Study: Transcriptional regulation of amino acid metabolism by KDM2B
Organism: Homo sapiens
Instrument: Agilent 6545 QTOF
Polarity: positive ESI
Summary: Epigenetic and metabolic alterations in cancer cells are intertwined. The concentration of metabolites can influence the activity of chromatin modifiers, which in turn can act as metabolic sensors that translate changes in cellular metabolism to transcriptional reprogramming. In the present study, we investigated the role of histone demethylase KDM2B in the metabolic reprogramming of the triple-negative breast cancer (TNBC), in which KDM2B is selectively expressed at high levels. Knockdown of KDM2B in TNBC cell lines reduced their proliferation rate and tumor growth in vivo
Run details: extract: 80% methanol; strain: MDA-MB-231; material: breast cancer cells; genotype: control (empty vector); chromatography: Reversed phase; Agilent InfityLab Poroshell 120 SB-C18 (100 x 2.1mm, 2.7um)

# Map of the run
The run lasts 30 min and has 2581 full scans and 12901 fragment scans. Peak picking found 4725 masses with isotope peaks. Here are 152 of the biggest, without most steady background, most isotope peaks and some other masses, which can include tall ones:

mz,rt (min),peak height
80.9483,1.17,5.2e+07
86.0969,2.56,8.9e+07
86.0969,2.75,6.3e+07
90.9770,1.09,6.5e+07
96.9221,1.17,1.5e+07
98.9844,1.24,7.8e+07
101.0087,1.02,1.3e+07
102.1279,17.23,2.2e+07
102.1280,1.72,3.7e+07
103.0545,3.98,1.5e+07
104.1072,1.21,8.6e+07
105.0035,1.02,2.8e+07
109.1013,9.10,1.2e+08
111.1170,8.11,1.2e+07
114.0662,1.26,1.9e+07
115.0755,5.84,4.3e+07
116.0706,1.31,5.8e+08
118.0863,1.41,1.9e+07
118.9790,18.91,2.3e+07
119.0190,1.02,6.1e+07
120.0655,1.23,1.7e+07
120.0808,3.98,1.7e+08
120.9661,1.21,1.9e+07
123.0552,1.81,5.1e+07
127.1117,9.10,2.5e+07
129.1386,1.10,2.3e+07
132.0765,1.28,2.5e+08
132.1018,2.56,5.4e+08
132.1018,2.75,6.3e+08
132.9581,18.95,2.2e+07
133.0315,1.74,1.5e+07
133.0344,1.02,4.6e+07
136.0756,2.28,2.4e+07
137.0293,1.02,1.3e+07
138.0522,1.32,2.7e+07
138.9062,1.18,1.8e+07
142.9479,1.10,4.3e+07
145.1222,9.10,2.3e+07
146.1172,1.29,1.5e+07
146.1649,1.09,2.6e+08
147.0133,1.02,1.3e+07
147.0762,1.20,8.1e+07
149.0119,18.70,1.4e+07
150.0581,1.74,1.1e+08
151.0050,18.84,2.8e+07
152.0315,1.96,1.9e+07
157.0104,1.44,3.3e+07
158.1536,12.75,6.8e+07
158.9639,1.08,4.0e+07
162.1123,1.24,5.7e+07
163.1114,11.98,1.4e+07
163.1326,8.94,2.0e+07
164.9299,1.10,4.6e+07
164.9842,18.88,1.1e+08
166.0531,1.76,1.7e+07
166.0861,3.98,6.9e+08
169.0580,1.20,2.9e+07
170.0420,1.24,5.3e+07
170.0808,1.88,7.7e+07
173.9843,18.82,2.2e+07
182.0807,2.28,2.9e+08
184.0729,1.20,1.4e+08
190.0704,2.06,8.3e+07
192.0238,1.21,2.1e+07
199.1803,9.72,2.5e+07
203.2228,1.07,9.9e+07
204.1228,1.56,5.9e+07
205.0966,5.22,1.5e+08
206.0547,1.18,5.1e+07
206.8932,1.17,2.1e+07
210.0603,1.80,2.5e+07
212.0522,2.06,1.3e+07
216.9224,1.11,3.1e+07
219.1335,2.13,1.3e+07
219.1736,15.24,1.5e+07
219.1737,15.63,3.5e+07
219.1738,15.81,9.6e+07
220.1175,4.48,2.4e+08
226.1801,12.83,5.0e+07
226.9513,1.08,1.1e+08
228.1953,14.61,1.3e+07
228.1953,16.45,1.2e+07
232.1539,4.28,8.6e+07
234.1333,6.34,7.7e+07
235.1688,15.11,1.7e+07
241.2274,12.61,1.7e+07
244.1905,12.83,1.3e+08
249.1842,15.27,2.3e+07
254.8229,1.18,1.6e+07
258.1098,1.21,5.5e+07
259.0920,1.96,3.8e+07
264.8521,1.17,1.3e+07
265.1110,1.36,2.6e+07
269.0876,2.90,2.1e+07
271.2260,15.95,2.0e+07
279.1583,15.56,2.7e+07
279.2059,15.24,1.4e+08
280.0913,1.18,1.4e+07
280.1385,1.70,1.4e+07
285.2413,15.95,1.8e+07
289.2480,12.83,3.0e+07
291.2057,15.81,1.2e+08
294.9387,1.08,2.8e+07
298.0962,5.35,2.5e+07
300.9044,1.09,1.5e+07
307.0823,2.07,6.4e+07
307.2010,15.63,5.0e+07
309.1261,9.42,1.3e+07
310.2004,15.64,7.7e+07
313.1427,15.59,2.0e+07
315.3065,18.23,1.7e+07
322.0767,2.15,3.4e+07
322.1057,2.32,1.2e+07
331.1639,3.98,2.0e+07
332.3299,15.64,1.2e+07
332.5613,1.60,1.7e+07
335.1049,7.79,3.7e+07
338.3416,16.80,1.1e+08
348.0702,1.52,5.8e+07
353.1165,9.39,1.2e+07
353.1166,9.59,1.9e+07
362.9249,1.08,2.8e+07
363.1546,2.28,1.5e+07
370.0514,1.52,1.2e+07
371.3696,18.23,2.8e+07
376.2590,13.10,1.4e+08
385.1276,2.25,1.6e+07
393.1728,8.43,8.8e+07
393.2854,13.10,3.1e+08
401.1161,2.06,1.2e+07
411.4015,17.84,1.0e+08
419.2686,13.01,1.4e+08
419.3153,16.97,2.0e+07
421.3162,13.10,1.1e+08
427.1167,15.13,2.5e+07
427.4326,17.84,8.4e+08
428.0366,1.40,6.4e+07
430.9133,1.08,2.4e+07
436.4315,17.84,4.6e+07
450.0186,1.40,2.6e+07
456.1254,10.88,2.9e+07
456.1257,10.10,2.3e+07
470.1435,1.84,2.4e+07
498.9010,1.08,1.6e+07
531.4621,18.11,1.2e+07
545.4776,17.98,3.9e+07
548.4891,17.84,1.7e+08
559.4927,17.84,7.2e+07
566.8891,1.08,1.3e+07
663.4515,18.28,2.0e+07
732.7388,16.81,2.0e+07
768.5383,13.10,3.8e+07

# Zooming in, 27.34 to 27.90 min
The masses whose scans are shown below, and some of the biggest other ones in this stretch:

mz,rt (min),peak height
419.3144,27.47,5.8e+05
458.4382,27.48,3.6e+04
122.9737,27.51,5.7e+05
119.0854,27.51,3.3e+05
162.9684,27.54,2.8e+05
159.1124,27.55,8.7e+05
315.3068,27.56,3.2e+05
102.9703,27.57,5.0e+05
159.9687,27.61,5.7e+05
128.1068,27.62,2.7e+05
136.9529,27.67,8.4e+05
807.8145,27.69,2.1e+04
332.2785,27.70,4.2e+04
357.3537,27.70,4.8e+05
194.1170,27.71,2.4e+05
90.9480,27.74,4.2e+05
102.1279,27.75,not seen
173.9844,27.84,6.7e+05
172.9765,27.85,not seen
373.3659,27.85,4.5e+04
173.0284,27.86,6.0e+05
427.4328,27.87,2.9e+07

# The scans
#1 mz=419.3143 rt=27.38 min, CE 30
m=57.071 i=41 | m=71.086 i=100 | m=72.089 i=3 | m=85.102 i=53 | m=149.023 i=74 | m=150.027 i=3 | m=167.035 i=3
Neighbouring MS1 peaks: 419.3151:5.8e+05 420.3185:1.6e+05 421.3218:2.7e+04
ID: Likely formula C26H42O4 ([M+H]+, ion C26H43O4+). This spectrum alone may not be enough to confirm it. (p = 0.71).
Peaks: m/z 149.023 C8H5O3+; m/z 85.102 C6H13+; m/z 71.086 C5H11+; m/z 57.071 C4H9+

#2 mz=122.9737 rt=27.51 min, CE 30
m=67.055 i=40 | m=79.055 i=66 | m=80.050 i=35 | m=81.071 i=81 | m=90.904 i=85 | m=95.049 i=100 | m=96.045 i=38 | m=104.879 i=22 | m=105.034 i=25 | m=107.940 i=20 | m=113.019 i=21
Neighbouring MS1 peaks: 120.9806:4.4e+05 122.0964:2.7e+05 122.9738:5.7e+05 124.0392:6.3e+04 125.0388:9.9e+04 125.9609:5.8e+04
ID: No annotation.

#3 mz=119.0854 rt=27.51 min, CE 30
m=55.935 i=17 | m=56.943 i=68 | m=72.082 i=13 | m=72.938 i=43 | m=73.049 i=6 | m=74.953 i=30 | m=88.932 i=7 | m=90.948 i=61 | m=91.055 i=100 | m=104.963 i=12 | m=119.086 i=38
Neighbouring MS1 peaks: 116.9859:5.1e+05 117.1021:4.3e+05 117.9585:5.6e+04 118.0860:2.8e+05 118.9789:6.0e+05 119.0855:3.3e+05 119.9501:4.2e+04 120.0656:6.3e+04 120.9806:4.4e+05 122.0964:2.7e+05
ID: The ion is C9H11+. Possibly formed in the source. Much of the strong signal is not assigned to this ion. The spectrum may be mixed.

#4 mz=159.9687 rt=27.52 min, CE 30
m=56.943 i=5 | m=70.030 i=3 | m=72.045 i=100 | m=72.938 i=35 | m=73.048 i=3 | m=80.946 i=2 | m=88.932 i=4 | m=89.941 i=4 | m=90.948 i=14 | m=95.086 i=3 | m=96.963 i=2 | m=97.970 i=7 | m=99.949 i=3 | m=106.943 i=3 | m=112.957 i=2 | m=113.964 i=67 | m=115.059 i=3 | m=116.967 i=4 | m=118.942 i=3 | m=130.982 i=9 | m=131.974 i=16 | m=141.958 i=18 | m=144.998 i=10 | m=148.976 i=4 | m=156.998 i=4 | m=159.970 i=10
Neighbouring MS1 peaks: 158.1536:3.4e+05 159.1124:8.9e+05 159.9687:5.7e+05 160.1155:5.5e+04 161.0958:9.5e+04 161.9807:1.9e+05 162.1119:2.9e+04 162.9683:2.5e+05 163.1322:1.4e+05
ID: Reads as inorganic or metal-containing ion. A better scan would help confirm this. (p = 0.78)

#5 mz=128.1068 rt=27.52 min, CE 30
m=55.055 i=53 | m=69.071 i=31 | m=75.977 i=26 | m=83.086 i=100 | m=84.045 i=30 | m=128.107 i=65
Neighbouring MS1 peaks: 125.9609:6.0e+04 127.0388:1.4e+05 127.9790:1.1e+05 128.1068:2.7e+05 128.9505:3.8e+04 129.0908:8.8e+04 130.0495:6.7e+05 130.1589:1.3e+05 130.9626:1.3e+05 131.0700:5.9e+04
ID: Tentatively N-Cyclohexylformamide, O=CNC1CCCCC1 (C7H13NO, [M+H]+). (p = 0.52).
Ranked candidates for C7H13NO [M+H]+: 0.52 N-Cyclohexylformamide, O=CNC1CCCCC1; 0.03 4,4,5-trimethylpyrrolidin-2-one, CC1NC(=O)CC1(C)C; 0.03 Cyclohexanecarboxamide, NC(=O)C1CCCCC1; 0.42 something else
Peaks: m/z 128.107 C7H14NO+ (precursor); m/z 84.045 C4H6NO+ (loss of C3H8); m/z 83.086 C6H11+ (loss of CH3NO); m/z 69.071 C5H9+ (loss of C2H5NO); m/z 55.055 C4H7+ (loss of C3H7NO)

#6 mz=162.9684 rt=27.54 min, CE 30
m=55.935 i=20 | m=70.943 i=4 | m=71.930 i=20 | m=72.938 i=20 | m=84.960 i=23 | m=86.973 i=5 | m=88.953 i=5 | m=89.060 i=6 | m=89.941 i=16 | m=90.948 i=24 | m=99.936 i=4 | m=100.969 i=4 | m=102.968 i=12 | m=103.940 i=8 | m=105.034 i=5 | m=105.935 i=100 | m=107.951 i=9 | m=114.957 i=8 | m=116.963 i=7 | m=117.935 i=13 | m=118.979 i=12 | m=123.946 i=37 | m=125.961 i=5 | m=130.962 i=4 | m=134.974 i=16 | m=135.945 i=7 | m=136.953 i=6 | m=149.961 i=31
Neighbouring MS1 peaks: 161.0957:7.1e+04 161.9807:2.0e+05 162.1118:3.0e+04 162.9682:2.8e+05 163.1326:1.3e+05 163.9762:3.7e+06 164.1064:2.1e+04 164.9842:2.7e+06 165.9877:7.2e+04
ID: Reads as inorganic or metal-containing ion. (p = 0.80)

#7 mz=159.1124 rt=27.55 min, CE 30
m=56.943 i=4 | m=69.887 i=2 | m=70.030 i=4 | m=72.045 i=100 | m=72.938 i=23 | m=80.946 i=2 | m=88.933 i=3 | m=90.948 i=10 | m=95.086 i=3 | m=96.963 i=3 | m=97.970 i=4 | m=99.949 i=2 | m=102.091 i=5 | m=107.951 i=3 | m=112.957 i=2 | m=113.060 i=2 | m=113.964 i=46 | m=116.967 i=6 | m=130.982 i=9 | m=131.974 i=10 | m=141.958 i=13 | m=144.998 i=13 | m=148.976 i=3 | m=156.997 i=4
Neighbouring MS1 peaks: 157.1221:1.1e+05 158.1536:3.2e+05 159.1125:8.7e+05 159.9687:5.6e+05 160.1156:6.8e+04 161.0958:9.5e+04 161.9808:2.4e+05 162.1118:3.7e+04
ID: Likely formula C7H14N2O2 ([M+H]+, ion C7H15N2O2+).

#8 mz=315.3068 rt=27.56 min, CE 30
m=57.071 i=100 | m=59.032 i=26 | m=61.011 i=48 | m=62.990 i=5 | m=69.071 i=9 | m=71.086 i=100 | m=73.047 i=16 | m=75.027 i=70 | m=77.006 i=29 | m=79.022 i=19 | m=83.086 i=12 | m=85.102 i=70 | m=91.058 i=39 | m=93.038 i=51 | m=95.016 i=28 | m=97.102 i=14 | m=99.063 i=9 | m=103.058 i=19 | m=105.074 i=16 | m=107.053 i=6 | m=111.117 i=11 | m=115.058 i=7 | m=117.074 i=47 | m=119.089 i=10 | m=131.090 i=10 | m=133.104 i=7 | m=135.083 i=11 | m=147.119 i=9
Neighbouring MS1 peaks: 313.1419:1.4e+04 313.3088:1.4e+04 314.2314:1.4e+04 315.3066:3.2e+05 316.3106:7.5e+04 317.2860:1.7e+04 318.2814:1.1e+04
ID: Fragments with one fitting formula: 111.117 C8H15+, 97.102 C7H13+, 85.102 C6H13+, 83.086 C6H11+, 71.086 C5H11+, 69.071 C5H9+.

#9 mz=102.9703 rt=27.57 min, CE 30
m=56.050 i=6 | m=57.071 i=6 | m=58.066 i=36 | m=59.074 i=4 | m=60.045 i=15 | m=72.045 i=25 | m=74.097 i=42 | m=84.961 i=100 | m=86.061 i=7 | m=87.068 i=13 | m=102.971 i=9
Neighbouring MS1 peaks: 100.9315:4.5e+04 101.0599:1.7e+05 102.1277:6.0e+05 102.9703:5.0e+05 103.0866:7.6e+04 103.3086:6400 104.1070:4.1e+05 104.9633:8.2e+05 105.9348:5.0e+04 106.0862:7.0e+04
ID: Precursor loses H2O to 84.961.

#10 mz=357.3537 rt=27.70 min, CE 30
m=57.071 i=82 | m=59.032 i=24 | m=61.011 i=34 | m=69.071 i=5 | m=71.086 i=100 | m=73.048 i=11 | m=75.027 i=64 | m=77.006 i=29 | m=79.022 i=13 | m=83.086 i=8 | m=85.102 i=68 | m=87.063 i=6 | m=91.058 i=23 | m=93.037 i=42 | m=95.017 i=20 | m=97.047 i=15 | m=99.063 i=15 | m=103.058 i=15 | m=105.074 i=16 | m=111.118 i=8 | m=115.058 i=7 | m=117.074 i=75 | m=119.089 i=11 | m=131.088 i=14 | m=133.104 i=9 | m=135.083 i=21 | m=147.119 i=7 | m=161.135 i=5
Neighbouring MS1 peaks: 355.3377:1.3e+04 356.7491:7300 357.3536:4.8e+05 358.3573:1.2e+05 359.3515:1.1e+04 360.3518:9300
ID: Fragments with one fitting formula: 111.118 C8H15+, 85.102 C6H13+, 83.086 C6H11+, 71.086 C5H11+, 69.071 C5H9+.

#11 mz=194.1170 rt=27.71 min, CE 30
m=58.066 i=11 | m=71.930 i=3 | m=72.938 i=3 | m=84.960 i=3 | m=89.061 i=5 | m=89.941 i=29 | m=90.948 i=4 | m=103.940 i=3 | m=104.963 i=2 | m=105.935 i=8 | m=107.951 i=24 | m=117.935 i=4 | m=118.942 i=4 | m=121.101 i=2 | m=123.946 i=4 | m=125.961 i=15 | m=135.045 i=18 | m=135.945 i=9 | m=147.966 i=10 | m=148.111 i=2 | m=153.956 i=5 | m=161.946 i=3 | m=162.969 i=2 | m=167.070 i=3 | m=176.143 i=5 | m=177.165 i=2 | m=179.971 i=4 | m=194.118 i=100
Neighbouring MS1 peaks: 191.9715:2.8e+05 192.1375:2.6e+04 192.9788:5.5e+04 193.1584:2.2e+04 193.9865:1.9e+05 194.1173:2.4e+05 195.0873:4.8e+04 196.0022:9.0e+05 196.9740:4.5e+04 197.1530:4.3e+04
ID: Best ion formula, uncertain: C11H16NO2+.

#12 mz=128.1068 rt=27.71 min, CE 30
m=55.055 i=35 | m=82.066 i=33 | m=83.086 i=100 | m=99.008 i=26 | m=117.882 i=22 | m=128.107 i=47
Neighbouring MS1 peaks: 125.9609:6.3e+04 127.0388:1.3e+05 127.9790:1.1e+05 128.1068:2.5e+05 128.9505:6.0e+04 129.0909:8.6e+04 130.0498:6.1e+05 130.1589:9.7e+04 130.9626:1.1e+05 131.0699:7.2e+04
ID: Likely formula C7H13NO ([M+H]+, ion C7H14NO+). (p = 0.82).
Ranked candidates for C7H13NO [M+H]+: 0.47 N-Cyclohexylformamide, O=CNC1CCCCC1; 0.32 Cyclohexanecarboxamide, NC(=O)C1CCCCC1; 0.03 N-(2,2-dimethylcyclobutyl)formamide, CC1(C)CCC1NC=O; 0.18 something else
Peaks: m/z 128.107 C7H14NO+ (precursor); m/z 83.086 C6H11+ (loss of CH3NO); m/z 82.066 C5H8N+ (loss of C2H6O); m/z 55.055 C4H7+ (loss of C3H7NO)

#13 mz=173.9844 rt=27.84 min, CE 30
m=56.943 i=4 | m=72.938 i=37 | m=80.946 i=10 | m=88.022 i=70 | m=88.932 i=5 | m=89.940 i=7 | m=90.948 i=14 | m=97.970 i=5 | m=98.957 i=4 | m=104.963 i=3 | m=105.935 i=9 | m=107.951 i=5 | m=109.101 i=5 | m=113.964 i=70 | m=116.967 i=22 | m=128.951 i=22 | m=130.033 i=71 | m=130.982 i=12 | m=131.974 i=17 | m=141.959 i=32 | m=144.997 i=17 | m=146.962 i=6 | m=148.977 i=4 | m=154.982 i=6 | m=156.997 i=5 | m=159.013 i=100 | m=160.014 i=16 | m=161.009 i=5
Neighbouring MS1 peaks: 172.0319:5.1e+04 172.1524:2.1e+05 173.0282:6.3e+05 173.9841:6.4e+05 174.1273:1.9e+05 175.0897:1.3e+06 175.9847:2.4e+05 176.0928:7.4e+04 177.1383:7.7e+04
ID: Reads as inorganic or metal-containing ion. (p = 0.80)

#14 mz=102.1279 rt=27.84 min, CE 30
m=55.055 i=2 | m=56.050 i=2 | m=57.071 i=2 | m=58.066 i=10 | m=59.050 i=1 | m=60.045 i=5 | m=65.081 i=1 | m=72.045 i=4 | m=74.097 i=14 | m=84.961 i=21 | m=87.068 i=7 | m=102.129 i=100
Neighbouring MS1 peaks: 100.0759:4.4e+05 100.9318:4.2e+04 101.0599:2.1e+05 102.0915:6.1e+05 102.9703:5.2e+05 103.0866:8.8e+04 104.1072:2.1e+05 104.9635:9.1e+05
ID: Best ion formula, uncertain: C6H16N+.

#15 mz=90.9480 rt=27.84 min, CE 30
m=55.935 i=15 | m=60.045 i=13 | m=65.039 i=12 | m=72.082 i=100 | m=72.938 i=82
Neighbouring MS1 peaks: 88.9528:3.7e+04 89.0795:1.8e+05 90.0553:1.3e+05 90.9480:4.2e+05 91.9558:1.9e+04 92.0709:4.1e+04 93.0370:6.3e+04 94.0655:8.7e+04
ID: Precursor loses H2O to 72.938.

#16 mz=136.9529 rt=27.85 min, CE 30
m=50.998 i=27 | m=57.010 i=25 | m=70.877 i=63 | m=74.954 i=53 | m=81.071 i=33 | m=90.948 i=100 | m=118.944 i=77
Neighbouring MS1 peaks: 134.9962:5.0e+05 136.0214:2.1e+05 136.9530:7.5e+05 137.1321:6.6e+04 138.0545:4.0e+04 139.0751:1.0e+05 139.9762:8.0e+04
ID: Reads as inorganic or metal-containing ion. (p = 0.80)

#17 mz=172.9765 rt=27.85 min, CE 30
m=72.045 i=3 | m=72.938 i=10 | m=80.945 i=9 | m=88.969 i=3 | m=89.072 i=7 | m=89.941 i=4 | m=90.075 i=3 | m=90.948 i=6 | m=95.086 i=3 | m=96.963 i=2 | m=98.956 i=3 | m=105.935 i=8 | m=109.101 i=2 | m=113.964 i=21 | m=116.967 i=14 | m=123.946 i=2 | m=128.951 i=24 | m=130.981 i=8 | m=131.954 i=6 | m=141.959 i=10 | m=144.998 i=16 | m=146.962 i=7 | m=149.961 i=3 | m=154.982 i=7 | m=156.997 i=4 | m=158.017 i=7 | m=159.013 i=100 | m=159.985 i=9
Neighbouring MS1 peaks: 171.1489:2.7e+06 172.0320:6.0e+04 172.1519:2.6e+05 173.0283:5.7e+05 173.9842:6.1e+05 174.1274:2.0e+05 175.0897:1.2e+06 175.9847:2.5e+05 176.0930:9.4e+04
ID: Reads as inorganic or metal-containing ion. (p = 0.80)

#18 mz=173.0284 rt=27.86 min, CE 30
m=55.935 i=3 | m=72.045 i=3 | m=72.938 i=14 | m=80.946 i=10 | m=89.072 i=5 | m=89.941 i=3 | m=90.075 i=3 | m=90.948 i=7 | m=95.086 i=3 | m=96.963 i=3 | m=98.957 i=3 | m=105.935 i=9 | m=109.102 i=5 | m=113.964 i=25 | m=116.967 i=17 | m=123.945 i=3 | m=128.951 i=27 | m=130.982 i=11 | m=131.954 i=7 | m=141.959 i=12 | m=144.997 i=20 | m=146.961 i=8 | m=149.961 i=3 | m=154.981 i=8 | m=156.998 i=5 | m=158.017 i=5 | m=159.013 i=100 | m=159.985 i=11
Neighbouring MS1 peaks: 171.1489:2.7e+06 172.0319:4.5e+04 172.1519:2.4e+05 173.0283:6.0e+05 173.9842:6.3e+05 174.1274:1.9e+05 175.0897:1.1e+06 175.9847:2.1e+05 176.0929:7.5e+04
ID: Reads as inorganic or metal-containing ion. (p = 0.80)

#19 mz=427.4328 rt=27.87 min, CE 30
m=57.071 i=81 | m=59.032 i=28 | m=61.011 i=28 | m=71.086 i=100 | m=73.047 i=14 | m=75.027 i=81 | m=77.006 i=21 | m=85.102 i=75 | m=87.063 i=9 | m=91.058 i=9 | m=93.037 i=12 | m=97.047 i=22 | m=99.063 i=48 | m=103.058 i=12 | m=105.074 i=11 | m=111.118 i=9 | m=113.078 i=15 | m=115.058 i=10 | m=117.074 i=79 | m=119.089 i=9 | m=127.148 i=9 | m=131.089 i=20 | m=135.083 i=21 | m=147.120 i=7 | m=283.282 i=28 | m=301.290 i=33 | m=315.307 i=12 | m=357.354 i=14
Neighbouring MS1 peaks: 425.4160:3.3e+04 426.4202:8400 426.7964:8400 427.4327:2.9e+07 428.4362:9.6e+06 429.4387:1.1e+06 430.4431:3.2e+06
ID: Fragments with one fitting formula: 111.118 C8H15+, 85.102 C6H13+, 71.086 C5H11+.

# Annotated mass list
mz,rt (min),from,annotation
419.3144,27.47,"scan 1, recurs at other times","probably C26H42O4 [M+H]+ (perhaps background, or a peak's tail)"
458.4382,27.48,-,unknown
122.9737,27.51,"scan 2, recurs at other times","unknown (perhaps background, or a peak's tail)"
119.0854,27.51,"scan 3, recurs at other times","probably C9H11+ (the spectrum may be mixed) (perhaps background, or a peak's tail)"
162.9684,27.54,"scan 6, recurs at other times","probably an inorganic or metal-containing ion (perhaps background, or a peak's tail)"
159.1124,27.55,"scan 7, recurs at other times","probably C7H14N2O2 [M+H]+ (perhaps background, or a peak's tail)"
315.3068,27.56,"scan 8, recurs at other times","unknown (perhaps background, or a peak's tail)"
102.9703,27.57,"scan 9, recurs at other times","unknown (perhaps background, or a peak's tail)"
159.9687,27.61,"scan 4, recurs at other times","probably an inorganic or metal-containing ion (perhaps background, or a peak's tail)"
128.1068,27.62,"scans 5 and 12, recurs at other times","tentatively N-Cyclohexylformamide, C7H13NO [M+H]+ (perhaps background, or a peak's tail)"
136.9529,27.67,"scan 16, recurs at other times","probably an inorganic or metal-containing ion (perhaps background, or a peak's tail)"
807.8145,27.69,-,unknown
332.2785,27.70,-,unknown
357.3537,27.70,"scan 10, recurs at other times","unknown (perhaps background, or a peak's tail)"
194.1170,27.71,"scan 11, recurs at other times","tentatively C11H16NO2+ (perhaps background, or a peak's tail)"
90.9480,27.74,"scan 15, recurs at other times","unknown (perhaps background, or a peak's tail)"
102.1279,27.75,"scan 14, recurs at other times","tentatively C6H16N+ (not in the survey scan, so doubtful) (perhaps background, or a peak's tail)"
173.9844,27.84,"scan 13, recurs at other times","probably an inorganic or metal-containing ion (perhaps background, or a peak's tail)"
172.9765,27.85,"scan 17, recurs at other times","probably an inorganic or metal-containing ion (not in the survey scan, so doubtful) (perhaps background, or a peak's tail)"
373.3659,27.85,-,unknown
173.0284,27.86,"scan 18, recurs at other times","probably an inorganic or metal-containing ion (perhaps background, or a peak's tail)"
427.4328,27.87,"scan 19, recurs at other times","unknown (perhaps background, or a peak's tail)"